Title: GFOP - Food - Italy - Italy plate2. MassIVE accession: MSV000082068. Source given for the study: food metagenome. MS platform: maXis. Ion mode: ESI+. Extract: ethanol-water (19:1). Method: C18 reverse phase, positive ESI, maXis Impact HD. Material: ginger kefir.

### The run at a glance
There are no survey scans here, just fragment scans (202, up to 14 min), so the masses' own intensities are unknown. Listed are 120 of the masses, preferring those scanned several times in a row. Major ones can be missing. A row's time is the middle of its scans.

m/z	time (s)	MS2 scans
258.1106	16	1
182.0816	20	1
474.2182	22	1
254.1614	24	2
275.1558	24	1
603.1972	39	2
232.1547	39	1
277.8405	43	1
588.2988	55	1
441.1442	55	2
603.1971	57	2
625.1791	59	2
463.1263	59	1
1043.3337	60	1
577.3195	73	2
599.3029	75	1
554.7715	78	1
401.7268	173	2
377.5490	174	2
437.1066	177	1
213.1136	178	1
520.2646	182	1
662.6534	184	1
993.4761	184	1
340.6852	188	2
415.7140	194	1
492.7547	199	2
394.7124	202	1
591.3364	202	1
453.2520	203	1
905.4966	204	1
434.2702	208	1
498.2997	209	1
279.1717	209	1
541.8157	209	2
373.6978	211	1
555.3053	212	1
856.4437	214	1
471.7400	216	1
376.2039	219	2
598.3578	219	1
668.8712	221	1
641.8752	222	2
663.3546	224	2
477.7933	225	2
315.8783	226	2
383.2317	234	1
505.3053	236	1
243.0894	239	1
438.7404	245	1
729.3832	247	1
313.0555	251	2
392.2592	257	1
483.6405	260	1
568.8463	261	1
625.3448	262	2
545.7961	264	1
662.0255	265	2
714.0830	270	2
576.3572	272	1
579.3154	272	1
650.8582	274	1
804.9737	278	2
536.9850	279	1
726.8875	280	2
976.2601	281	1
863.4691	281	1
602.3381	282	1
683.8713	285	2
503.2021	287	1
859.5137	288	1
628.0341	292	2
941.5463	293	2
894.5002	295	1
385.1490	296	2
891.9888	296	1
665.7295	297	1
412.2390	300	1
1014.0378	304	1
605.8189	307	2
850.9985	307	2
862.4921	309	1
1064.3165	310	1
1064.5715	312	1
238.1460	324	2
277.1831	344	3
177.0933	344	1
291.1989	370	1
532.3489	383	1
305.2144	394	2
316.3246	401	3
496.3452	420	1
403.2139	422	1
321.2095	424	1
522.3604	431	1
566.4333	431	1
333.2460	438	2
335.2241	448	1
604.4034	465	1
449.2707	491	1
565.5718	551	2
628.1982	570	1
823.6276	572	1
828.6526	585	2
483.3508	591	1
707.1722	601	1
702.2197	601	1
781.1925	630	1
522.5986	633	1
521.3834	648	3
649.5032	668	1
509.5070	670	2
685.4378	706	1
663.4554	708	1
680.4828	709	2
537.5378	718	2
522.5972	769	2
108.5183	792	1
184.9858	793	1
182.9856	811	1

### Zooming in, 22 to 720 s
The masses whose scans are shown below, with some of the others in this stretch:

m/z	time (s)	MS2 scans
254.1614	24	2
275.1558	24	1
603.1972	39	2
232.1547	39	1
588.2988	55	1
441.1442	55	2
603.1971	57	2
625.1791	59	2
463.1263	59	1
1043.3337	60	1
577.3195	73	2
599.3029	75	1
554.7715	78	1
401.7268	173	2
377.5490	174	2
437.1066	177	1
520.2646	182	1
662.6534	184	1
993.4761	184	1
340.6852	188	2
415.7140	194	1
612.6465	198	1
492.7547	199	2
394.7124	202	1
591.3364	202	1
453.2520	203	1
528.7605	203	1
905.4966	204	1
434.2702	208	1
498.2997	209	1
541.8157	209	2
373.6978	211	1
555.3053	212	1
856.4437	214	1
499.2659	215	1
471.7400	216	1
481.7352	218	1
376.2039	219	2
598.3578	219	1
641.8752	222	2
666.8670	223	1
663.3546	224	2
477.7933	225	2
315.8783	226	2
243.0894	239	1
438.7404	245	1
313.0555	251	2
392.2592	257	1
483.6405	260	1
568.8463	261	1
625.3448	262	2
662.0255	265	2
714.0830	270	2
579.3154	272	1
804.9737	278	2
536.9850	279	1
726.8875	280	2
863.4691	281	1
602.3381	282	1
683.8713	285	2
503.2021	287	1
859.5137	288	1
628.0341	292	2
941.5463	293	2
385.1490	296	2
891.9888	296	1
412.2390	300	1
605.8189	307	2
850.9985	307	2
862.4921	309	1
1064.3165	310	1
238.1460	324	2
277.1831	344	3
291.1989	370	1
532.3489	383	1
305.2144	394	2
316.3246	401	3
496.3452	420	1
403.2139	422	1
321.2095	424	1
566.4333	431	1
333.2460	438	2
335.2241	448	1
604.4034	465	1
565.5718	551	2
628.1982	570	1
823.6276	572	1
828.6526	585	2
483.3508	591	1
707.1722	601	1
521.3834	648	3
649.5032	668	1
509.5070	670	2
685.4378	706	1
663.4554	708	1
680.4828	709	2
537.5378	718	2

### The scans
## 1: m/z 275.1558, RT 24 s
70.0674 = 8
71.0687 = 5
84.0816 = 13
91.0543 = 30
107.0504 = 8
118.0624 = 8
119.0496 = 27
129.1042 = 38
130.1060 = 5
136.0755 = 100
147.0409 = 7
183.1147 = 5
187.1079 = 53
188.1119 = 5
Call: Small ions: 91.0543 C7H7+, 84.0816 C5H10N+. Often a marker: 91.0543 (benzyl or tropylium); isomers are possible.

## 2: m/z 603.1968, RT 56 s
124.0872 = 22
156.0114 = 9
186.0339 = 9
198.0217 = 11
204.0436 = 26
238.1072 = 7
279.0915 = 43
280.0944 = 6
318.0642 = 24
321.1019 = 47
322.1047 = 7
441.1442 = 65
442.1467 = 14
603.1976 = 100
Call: [M+H]+ of C24H34N4O12S; a weak lead is Cc1cc(C)nc(NS(=O)(=O)c2ccc(NC3OC(CO)C(OC4OC(CO)C(O)C(O)C4O)C(O)C3O)cc2)n1 or something close to it. Estimated probability 0.63. Class: Benzene and substituted derivatives.
Assigned peaks: 124.0872 = C6H10N3+ | 156.0114 = C6H6NO2S+ | 198.0217 = C8H8NO3S+ | 204.0436 = C6H10N3O3S+ | 238.1072 = C12H16NO4+ | 279.0915 = C12H15N4O2S+ | 318.0642 = C12H16NO7S+ | 603.1976 = C24H35N4O12S+ precursor

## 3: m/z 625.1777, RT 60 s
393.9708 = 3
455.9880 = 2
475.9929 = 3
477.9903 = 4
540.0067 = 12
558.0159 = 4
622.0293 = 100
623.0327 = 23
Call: Appears at about the same time as scan 2, and together they fit one molecule, C24H34N4O12S, as [M+H]+ there and [M+Na]+ here. Going by this scan only: Ion formula C28H33O16+; adduct and structure open. Some main peaks are unassigned, so the spectrum may be mixed.

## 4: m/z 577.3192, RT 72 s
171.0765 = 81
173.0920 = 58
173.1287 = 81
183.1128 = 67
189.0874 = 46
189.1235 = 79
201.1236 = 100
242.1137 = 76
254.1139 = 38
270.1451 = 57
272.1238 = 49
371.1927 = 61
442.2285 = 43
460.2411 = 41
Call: [M+H]+ of C24H44N6O10; probably CC(NC(=O)C(NC(=O)C(CO)NC(=O)C(NC(=O)C(N)C(C)C)C(C)O)C(C)O)C(=O)NC(C(=O)O)C(C)C or a near isomer. Estimated probability 0.71.
Assigned peaks: 171.0765 = C7H11N2O3+ | 173.0920 = C7H13N2O3+ | 173.1287 = C8H17N2O2+ | 183.1128 = C9H15N2O2+ | 189.0874 = C7H13N2O4+ | 189.1235 = C8H17N2O3+ | 201.1236 = C9H17N2O3+ | 242.1137 = C10H16N3O4+ | 254.1139 = C11H16N3O4+ | 270.1451 = C12H20N3O4+ | 460.2411 = C19H34N5O8+

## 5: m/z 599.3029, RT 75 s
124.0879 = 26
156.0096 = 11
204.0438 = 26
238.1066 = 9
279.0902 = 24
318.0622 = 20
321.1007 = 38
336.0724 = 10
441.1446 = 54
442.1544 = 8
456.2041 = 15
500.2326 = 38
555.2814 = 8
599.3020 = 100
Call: Comes out with scan 4, and together they fit one molecule, C24H44N6O10, as [M+H]+ there and [M+Na]+ here. That would make the ion C24H44N6NaO10+.
Assigned peaks: 124.0879 = C6H10N3+ | 336.0724 = C13H15NNaO8+ | 442.1544 = C15H25N5NaO9+ | 500.2326 = C19H35N5NaO9+ (loss of C5H9NO) | 599.3020 = C24H44N6NaO10+ precursor

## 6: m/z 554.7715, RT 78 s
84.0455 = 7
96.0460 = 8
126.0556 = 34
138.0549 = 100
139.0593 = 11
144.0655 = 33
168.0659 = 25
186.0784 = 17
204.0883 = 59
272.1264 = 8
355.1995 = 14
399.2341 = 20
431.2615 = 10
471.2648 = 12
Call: Small ions: 144.0655 C6H10NO3+, 84.0455 C4H6NO+.

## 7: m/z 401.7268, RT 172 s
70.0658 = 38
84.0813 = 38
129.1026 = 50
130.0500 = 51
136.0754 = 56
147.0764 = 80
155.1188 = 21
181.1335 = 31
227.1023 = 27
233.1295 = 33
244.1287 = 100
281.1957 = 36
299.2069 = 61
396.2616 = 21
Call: Small ions: 155.1188 C8H15N2O+, 147.0764 C5H11N2O3+, 130.0500 C5H8NO3+, 84.0813 C5H10N+, 70.0658 C4H8N+. Often a marker: 84.0813 (lysine or pipecolate immonium), 70.0658 (proline immonium); isomers are possible.

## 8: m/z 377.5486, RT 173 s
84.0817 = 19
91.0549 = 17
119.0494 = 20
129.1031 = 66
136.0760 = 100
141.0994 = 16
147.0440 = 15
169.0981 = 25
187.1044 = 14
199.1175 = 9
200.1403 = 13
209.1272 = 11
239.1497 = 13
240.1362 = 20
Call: Small ions: 129.1031 C6H13N2O+, 91.0549 C7H7+, 84.0817 C5H10N+. Often a marker: 91.0549 (benzyl or tropylium), 84.0817 (lysine or pipecolate immonium); isomers are possible.

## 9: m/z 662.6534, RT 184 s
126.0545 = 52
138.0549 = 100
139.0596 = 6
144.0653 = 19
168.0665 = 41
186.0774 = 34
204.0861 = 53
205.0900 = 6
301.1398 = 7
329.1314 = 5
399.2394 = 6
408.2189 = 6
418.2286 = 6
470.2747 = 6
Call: Small ions: 168.0665 C8H10NO3+, 144.0653 C6H10NO3+.

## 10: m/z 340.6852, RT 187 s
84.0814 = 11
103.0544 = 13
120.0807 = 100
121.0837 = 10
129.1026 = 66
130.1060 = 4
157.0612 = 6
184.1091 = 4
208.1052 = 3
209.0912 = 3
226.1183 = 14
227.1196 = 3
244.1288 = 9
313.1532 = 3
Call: Small ions: 120.0807 C8H10N+, 103.0544 C8H7+, 84.0814 C5H10N+. Often a marker: 120.0807 (phenylalanine immonium); isomers are possible.

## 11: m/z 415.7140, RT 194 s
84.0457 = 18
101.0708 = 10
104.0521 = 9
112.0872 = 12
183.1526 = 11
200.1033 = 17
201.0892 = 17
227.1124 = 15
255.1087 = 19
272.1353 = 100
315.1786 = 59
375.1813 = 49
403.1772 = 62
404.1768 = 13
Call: Small ions: 101.0708 C4H9N2O+, 84.0457 C4H6NO+. Often a marker: 84.0457 (glutamate or glutamine fragment); isomers are possible.

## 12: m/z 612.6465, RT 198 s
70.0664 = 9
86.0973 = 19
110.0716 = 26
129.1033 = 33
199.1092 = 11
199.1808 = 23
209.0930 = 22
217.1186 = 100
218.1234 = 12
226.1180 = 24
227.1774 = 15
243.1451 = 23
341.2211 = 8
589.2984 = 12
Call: Small ions: 129.1033 C6H13N2O+, 86.0973 C5H12N+, 70.0664 C4H8N+. Often a marker: 86.0973 (leucine or isoleucine immonium); isomers are possible.

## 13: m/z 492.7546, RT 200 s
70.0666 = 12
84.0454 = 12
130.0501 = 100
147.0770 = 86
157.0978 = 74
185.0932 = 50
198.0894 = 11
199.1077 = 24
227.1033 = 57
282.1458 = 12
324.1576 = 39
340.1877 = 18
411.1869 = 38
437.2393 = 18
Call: Small ions: 130.0501 C5H8NO3+, 84.0454 C4H6NO+.

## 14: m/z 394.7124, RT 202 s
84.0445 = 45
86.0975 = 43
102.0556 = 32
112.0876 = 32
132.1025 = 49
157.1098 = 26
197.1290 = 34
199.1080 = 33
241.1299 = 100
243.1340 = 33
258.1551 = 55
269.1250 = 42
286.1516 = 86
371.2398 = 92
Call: Small ions: 102.0556 C4H8NO2+, 86.0975 C5H12N+, 84.0445 C4H6NO+. Often a marker: 86.0975 (leucine or isoleucine immonium), 84.0445 (glutamate or glutamine fragment); isomers are possible.

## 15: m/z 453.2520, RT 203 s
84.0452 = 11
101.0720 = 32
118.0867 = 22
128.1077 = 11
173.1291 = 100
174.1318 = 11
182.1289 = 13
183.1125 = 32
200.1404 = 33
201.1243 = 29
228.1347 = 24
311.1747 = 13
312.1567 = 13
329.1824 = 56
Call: Small ions: 118.0867 C5H12NO2+, 101.0720 C4H9N2O+, 84.0452 C4H6NO+.

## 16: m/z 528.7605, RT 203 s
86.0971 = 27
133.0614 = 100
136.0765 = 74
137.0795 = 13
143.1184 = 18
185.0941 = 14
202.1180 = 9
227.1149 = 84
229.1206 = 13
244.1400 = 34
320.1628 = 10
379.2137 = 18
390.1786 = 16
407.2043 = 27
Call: Small ions: 136.0765 C8H10NO+, 86.0971 C5H12N+. Often a marker: 136.0765 (tyrosine immonium), 86.0971 (leucine or isoleucine immonium); isomers are possible.

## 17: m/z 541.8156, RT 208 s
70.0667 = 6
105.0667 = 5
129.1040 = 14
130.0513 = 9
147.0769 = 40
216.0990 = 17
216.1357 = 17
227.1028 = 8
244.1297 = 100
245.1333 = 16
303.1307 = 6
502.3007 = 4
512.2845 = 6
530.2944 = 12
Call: Small ions: 147.0769 C5H11N2O3+, 130.0513 C5H8NO3+.

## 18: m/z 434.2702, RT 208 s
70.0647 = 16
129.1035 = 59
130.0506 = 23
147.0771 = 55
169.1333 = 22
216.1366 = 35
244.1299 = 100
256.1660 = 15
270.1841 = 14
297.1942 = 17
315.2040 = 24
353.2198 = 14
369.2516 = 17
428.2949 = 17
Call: Small ions: 130.0506 C5H8NO3+, 129.1035 C6H13N2O+, 70.0647 C4H8N+. Often a marker: 70.0647 (proline immonium); isomers are possible.

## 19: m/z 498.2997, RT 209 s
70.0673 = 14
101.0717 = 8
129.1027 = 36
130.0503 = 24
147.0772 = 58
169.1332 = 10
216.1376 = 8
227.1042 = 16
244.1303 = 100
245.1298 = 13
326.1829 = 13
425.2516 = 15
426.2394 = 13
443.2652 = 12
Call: Small ions: 130.0503 C5H8NO3+, 101.0717 C4H9N2O+.

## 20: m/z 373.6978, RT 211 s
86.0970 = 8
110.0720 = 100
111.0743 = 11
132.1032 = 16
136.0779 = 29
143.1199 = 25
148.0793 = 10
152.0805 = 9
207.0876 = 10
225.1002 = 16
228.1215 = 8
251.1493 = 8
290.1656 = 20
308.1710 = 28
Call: Small ions: 132.1032 C6H14NO2+, 86.0970 C5H12N+.

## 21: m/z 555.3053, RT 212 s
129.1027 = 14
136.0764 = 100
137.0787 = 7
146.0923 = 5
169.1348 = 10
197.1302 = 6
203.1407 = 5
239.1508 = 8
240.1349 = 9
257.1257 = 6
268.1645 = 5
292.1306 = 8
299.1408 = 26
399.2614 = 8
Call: Small ions: 169.1348 C9H17N2O+, 146.0923 C5H12N3O2+.

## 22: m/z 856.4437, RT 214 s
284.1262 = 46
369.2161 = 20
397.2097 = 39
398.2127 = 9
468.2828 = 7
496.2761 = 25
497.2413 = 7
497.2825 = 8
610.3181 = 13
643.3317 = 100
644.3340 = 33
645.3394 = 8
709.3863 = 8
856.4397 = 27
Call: Ion C37H62N9O14+, likely [M+H]+ of C37H61N9O14; structure open. Estimated probability 0.85.
Ranked candidates for C37H61N9O14 [M+H]+: CCC(C)C(NC(=O)C(CCC(=O)O)NC(=O)CNC(=O)C1CCCN1C(=O)C(NC(=O)C(N)CC(N)=O)C(C)C)C(=O)NC(C(=O)NC(CCC(=O)O)C(=O)O)C(C)C (in silico), p=7% | CC(C)CC(NC(=O)C(CCC(=O)O)NC(=O)CNC(=O)C1CCCN1C(=O)C(NC(=O)C(N)CC(N)=O)C(C)C)C(=O)NC(C(=O)NC(CCC(=O)O)C(=O)O)C(C)C (in silico), p=4% | something else, p=89%

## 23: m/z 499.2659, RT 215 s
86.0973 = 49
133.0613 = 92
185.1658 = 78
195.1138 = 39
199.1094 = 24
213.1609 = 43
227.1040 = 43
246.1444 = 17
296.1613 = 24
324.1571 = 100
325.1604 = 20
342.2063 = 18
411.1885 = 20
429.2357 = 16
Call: Small ions: 86.0973 C5H12N+. Often a marker: 86.0973 (leucine or isoleucine immonium); isomers are possible. Tentative formulas, best first: C24H39N2O9+ 0.13.

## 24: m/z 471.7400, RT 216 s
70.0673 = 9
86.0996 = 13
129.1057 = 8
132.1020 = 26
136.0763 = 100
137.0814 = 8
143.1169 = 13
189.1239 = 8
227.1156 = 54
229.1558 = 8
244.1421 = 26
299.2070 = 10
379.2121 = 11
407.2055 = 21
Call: Unknown.

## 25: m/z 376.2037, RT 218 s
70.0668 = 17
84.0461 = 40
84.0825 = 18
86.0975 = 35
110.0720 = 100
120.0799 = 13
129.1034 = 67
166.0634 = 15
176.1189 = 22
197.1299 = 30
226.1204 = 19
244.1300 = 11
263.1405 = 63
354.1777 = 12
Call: Small ions: 129.1034 C6H13N2O+, 86.0975 C5H12N+. Often a marker: 86.0975 (leucine or isoleucine immonium); isomers are possible.

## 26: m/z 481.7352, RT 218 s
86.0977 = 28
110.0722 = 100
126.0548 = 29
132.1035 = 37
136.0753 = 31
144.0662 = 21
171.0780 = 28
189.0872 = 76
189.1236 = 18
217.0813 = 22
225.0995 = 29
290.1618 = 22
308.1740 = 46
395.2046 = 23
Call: Small ions: 144.0662 C6H10NO3+, 86.0977 C5H12N+. Often a marker: 86.0977 (leucine or isoleucine immonium); isomers are possible.

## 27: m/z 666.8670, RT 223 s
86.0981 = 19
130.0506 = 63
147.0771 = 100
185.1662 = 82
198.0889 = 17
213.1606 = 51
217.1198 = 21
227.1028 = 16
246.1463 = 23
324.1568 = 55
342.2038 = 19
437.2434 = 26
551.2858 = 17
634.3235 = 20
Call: Small ions: 130.0506 C5H8NO3+.

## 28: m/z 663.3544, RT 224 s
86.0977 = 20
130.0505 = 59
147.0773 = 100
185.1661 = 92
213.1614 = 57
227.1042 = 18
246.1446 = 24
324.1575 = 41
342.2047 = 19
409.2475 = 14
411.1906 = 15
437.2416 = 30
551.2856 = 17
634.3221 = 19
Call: Small ions: 130.0505 C5H8NO3+, 86.0977 C5H12N+. Often a marker: 86.0977 (leucine or isoleucine immonium); isomers are possible.

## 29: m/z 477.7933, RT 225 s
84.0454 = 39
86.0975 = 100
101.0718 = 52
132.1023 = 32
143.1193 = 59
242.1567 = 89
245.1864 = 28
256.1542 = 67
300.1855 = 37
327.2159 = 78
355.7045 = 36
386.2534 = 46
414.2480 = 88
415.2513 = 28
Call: Small ions: 143.1193 C7H15N2O+, 101.0718 C4H9N2O+, 86.0975 C5H12N+, 84.0454 C4H6NO+. Often a marker: 86.0975 (leucine or isoleucine immonium), 84.0454 (glutamate or glutamine fragment); isomers are possible.

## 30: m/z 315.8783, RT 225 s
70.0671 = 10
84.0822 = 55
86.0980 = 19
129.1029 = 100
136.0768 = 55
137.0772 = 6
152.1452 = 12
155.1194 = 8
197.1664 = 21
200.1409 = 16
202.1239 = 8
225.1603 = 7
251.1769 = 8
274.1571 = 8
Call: Unassigned.

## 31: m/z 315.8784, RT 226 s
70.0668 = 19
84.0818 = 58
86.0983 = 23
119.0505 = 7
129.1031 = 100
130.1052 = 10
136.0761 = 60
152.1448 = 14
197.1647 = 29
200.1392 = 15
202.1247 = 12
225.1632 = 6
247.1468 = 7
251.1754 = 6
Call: Small ions: 84.0818 C5H10N+. Often a marker: 84.0818 (lysine or pipecolate immonium); isomers are possible.

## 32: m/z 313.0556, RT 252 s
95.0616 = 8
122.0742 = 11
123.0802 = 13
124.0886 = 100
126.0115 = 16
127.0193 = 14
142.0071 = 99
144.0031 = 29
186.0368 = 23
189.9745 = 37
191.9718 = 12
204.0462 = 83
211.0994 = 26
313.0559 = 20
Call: Small ions: 95.0616 C5H7N2+.

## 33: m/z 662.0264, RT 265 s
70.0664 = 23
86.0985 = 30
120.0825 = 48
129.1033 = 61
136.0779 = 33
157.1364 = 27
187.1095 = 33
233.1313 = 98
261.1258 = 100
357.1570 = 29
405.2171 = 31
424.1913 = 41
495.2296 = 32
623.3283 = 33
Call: Small ions: 129.1033 C6H13N2O+, 70.0664 C4H8N+. Often a marker: 70.0664 (proline immonium); isomers are possible.

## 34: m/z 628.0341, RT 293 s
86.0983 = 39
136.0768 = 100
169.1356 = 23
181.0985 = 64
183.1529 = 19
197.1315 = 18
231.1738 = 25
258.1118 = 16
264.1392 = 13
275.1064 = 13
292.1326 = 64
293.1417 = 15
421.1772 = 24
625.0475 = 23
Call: Small ions: 136.0768 C8H10NO+. Often a marker: 136.0768 (tyrosine immonium); isomers are possible.

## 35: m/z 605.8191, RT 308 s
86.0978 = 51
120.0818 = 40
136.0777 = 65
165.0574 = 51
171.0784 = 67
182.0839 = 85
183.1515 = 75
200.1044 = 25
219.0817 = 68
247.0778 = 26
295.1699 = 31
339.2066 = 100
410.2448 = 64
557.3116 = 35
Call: Small ions: 120.0818 C8H10N+. Often a marker: 120.0818 (phenylalanine immonium); isomers are possible.

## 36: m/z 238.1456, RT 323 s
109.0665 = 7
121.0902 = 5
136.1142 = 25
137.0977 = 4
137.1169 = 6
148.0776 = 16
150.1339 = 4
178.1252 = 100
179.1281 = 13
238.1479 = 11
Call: Tentative composition C13H20NO3+. This scan alone may not settle the call. Some main peaks are unassigned, so the spectrum may be mixed.

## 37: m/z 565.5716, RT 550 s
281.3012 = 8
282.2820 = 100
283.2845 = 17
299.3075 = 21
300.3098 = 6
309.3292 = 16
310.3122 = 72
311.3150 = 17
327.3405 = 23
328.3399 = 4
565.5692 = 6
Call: [M+H]+ of C36H72N2O2; probably N-[2-(hexadecanoylamino)ethyl]octadecanamide, CCCCCCCCCCCCCCCCCC(=O)NCCNC(=O)CCCCCCCCCCCCCCC or a near isomer. Estimated probability 0.73. Class: Fatty Acyls.
Assigned peaks: 282.2820 = C18H36NO+ | 299.3075 = C18H39N2O+ | 309.3292 = C20H41N2+ | 310.3122 = C20H40NO+ | 565.5692 = C36H73N2O2+ precursor

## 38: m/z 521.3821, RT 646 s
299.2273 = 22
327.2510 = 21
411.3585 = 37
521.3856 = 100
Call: Ion C29H54NaO6+, likely [M+Na]+ of C29H54O6; structure open. Estimated probability 0.92. Class: Glycerolipids. This scan alone may not settle the call.
Assigned peaks: 327.2510 = C17H36NaO4+ | 411.3585 = C27H48NaO+ | 521.3856 = C29H54NaO6+ precursor

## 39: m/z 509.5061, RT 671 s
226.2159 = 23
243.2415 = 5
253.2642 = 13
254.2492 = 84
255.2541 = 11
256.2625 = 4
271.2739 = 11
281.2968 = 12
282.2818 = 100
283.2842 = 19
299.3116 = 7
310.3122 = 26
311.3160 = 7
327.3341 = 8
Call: [M+H]+ of C32H64N2O2; a weak lead is N-[2-(tetradecanoylamino)ethyl]hexadecanamide, CCCCCCCCCCCCCCCC(=O)NCCNC(=O)CCCCCCCCCCCCC or something close to it. Estimated probability 0.50.
Assigned peaks: 226.2159 = C14H28NO+ | 253.2642 = C16H33N2+ | 254.2492 = C16H32NO+ | 271.2739 = C16H35N2O+ | 281.2968 = C18H37N2+ | 282.2818 = C18H36NO+ | 310.3122 = C20H40NO+

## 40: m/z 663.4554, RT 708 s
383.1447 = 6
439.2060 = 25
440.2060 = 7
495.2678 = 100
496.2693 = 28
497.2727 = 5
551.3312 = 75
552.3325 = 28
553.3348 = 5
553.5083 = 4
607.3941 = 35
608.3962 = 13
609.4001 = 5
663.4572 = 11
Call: C42H63O4P, seen as [M+H]+. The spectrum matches Tris(2,4-di-tert-butylphenyl)phosphate, CC(C)(C)c1ccc(OP(=O)(Oc2ccc(C(C)(C)C)cc2C(C)(C)C)Oc2ccc(C(C)(C)C)cc2C(C)(C)C)c(C(C)(C)C)c1 (MSI level 2). (Organic phosphoric acids and derivatives).
Assigned peaks: 439.2060 = C26H32O4P+ | 495.2678 = C30H40O4P+ | 551.3312 = C34H48O4P+ | 607.3941 = C38H56O4P+ (loss of C4H8) | 663.4572 = C42H64O4P+ precursor

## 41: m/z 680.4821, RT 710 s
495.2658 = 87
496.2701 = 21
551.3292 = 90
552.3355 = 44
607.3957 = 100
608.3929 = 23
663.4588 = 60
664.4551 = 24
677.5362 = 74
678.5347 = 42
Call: Elutes with scan 40, and together they fit one molecule, C42H63O4P, as [M+H]+ there and [M+NH4]+ here. So this ion is probably C42H67NO4P+.
Assigned peaks: 495.2658 = C30H40O4P+ | 551.3292 = C34H48O4P+ | 607.3957 = C38H56O4P+ (loss of C4H11N) | 663.4588 = C42H64O4P+ (loss of NH3) | 664.4551 = C41H63NO4P+ (loss of CH4)

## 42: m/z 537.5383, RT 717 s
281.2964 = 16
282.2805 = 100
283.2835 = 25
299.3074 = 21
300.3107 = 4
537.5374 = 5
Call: [M+H]+ of C34H68N2O2; a weak lead is N-[2-(hexadecanoylamino)ethyl]hexadecanamide, CCCCCCCCCCCCCCCC(=O)NCCNC(=O)CCCCCCCCCCCCCCC or something close to it. Estimated probability 0.68. Class: Fatty Acyls.
Assigned peaks: 281.2964 = C18H37N2+ | 282.2805 = C18H36NO+ | 299.3074 = C18H39N2O+ | 537.5374 = C34H69N2O2+ precursor

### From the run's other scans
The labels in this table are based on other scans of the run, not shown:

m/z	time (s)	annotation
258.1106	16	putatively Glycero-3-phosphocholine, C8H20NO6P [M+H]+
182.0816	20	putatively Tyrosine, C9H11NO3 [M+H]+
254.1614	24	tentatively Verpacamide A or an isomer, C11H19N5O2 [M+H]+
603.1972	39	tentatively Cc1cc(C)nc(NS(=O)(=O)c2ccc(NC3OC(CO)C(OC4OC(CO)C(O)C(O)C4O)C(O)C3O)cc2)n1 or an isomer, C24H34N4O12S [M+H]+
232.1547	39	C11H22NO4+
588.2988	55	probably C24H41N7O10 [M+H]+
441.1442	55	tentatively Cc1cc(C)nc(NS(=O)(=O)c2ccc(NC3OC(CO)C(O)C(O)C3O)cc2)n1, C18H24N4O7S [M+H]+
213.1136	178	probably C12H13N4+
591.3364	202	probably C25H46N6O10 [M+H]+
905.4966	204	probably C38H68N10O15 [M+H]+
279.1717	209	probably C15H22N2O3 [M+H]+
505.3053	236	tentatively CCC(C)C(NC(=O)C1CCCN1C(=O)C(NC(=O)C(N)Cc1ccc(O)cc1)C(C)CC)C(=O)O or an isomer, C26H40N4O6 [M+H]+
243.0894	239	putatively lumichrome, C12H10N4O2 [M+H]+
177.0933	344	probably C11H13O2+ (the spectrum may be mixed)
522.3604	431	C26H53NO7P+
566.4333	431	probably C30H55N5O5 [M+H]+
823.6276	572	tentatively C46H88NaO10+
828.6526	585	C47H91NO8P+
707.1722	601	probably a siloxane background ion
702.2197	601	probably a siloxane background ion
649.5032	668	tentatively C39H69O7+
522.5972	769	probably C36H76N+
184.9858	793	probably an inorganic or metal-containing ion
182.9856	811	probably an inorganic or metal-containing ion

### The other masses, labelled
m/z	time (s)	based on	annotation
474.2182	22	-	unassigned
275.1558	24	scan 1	unassigned
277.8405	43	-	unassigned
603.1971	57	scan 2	tentatively Cc1cc(C)nc(NS(=O)(=O)c2ccc(NC3OC(CO)C(OC4OC(CO)C(O)C(O)C4O)C(O)C3O)cc2)n1 or an isomer, C24H34N4O12S [M+H]+
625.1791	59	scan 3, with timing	probably C28H33O16+ (the spectrum may be mixed), though it may just be [M+Na]+ of the molecule that gives 603.1971 (C24H34N4O12S)
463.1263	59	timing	probably [M+Na]+ of the molecule that gives 441.1442 (C18H24N4O7S)
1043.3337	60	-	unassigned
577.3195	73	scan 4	likely CC(NC(=O)C(NC(=O)C(CO)NC(=O)C(NC(=O)C(N)C(C)C)C(C)O)C(C)O)C(=O)NC(C(=O)O)C(C)C or an isomer, C24H44N6O10 [M+H]+
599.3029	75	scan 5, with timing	probably [M+Na]+ of the molecule that gives 577.3195 (C24H44N6O10)
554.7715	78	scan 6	unassigned
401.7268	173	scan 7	unassigned
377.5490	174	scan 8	unassigned
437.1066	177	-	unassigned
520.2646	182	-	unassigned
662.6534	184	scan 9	unassigned
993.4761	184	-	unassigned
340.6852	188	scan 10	unassigned
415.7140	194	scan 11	unassigned
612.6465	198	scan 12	unassigned
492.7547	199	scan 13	unassigned
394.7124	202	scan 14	unassigned
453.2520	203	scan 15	unassigned
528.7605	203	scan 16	unassigned
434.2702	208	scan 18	unassigned
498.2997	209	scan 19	unassigned
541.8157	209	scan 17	unassigned
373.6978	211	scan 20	unassigned
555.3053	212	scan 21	unassigned
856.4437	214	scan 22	probably C37H61N9O14 [M+H]+
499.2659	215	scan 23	unassigned
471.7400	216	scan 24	unassigned
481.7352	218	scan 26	unassigned
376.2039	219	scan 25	unassigned
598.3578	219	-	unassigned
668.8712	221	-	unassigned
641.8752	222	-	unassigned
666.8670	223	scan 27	unassigned
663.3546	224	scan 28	unassigned
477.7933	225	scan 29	unassigned
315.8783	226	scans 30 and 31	unassigned
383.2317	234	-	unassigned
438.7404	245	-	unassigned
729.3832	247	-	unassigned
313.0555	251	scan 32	unassigned
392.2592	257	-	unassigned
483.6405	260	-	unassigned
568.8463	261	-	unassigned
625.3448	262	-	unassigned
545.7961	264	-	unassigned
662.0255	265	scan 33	unassigned
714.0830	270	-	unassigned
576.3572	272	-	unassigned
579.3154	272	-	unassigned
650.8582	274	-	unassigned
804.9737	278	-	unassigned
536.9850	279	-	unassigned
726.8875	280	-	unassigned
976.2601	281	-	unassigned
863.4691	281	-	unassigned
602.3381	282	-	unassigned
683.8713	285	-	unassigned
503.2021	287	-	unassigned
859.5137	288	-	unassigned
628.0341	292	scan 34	unassigned
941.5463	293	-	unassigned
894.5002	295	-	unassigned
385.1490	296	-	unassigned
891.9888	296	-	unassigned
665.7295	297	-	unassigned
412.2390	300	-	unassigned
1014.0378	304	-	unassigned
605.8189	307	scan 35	unassigned
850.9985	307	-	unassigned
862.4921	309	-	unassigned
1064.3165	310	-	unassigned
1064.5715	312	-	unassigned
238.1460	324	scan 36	tentatively C13H20NO3+ (the spectrum may be mixed)
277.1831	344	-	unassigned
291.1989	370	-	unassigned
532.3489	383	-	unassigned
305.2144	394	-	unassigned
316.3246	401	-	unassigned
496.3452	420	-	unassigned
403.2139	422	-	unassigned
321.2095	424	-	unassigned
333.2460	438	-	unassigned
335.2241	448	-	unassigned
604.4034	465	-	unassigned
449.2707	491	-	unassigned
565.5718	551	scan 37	likely N-[2-(hexadecanoylamino)ethyl]octadecanamide or an isomer, C36H72N2O2 [M+H]+, usually a lab contaminant
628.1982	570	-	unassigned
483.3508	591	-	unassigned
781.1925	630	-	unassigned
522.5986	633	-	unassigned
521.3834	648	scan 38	probably C29H54O6 [M+Na]+
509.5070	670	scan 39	tentatively N-[2-(tetradecanoylamino)ethyl]hexadecanamide or an isomer, C32H64N2O2 [M+H]+, usually a lab contaminant
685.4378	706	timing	probably [M+Na]+ of the molecule that gives 663.4554 (putatively Tris(2,4-di-tert-butylphenyl)phosphate), usually a lab contaminant
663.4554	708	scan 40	putatively Tris(2,4-di-tert-butylphenyl)phosphate, C42H63O4P [M+H]+, usually a lab contaminant
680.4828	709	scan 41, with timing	probably [M+NH4]+ of the molecule that gives 663.4554 (putatively Tris(2,4-di-tert-butylphenyl)phosphate), usually a lab contaminant
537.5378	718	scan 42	tentatively N-[2-(hexadecanoylamino)ethyl]hexadecanamide or an isomer, C34H68N2O2 [M+H]+, usually a lab contaminant
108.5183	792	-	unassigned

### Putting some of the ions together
- At 55 s, 2 masses probably come from one molecule, tentatively Cc1cc(C)nc(NS(=O)(=O)c2ccc(NC3OC(CO)C(O)C(O)C3O)cc2)n1 (C18H24N4O7S): 441.1442 [M+H]+ and 463.1263 [M+Na]+.
- At 73 s, 2 masses probably come from one molecule, likely CC(NC(=O)C(NC(=O)C(CO)NC(=O)C(NC(=O)C(N)C(C)C)C(C)O)C(C)O)C(=O)NC(C(=O)O)C(C)C or an isomer (C24H44N6O10): 577.3195 [M+H]+ and 599.3029 [M+Na]+.
- At 708 s, 3 masses probably come from one molecule, putatively Tris(2,4-di-tert-butylphenyl)phosphate (C42H63O4P), usually a lab contaminant: 663.4554 [M+H]+, 685.4378 [M+Na]+ and 680.4828 [M+NH4]+.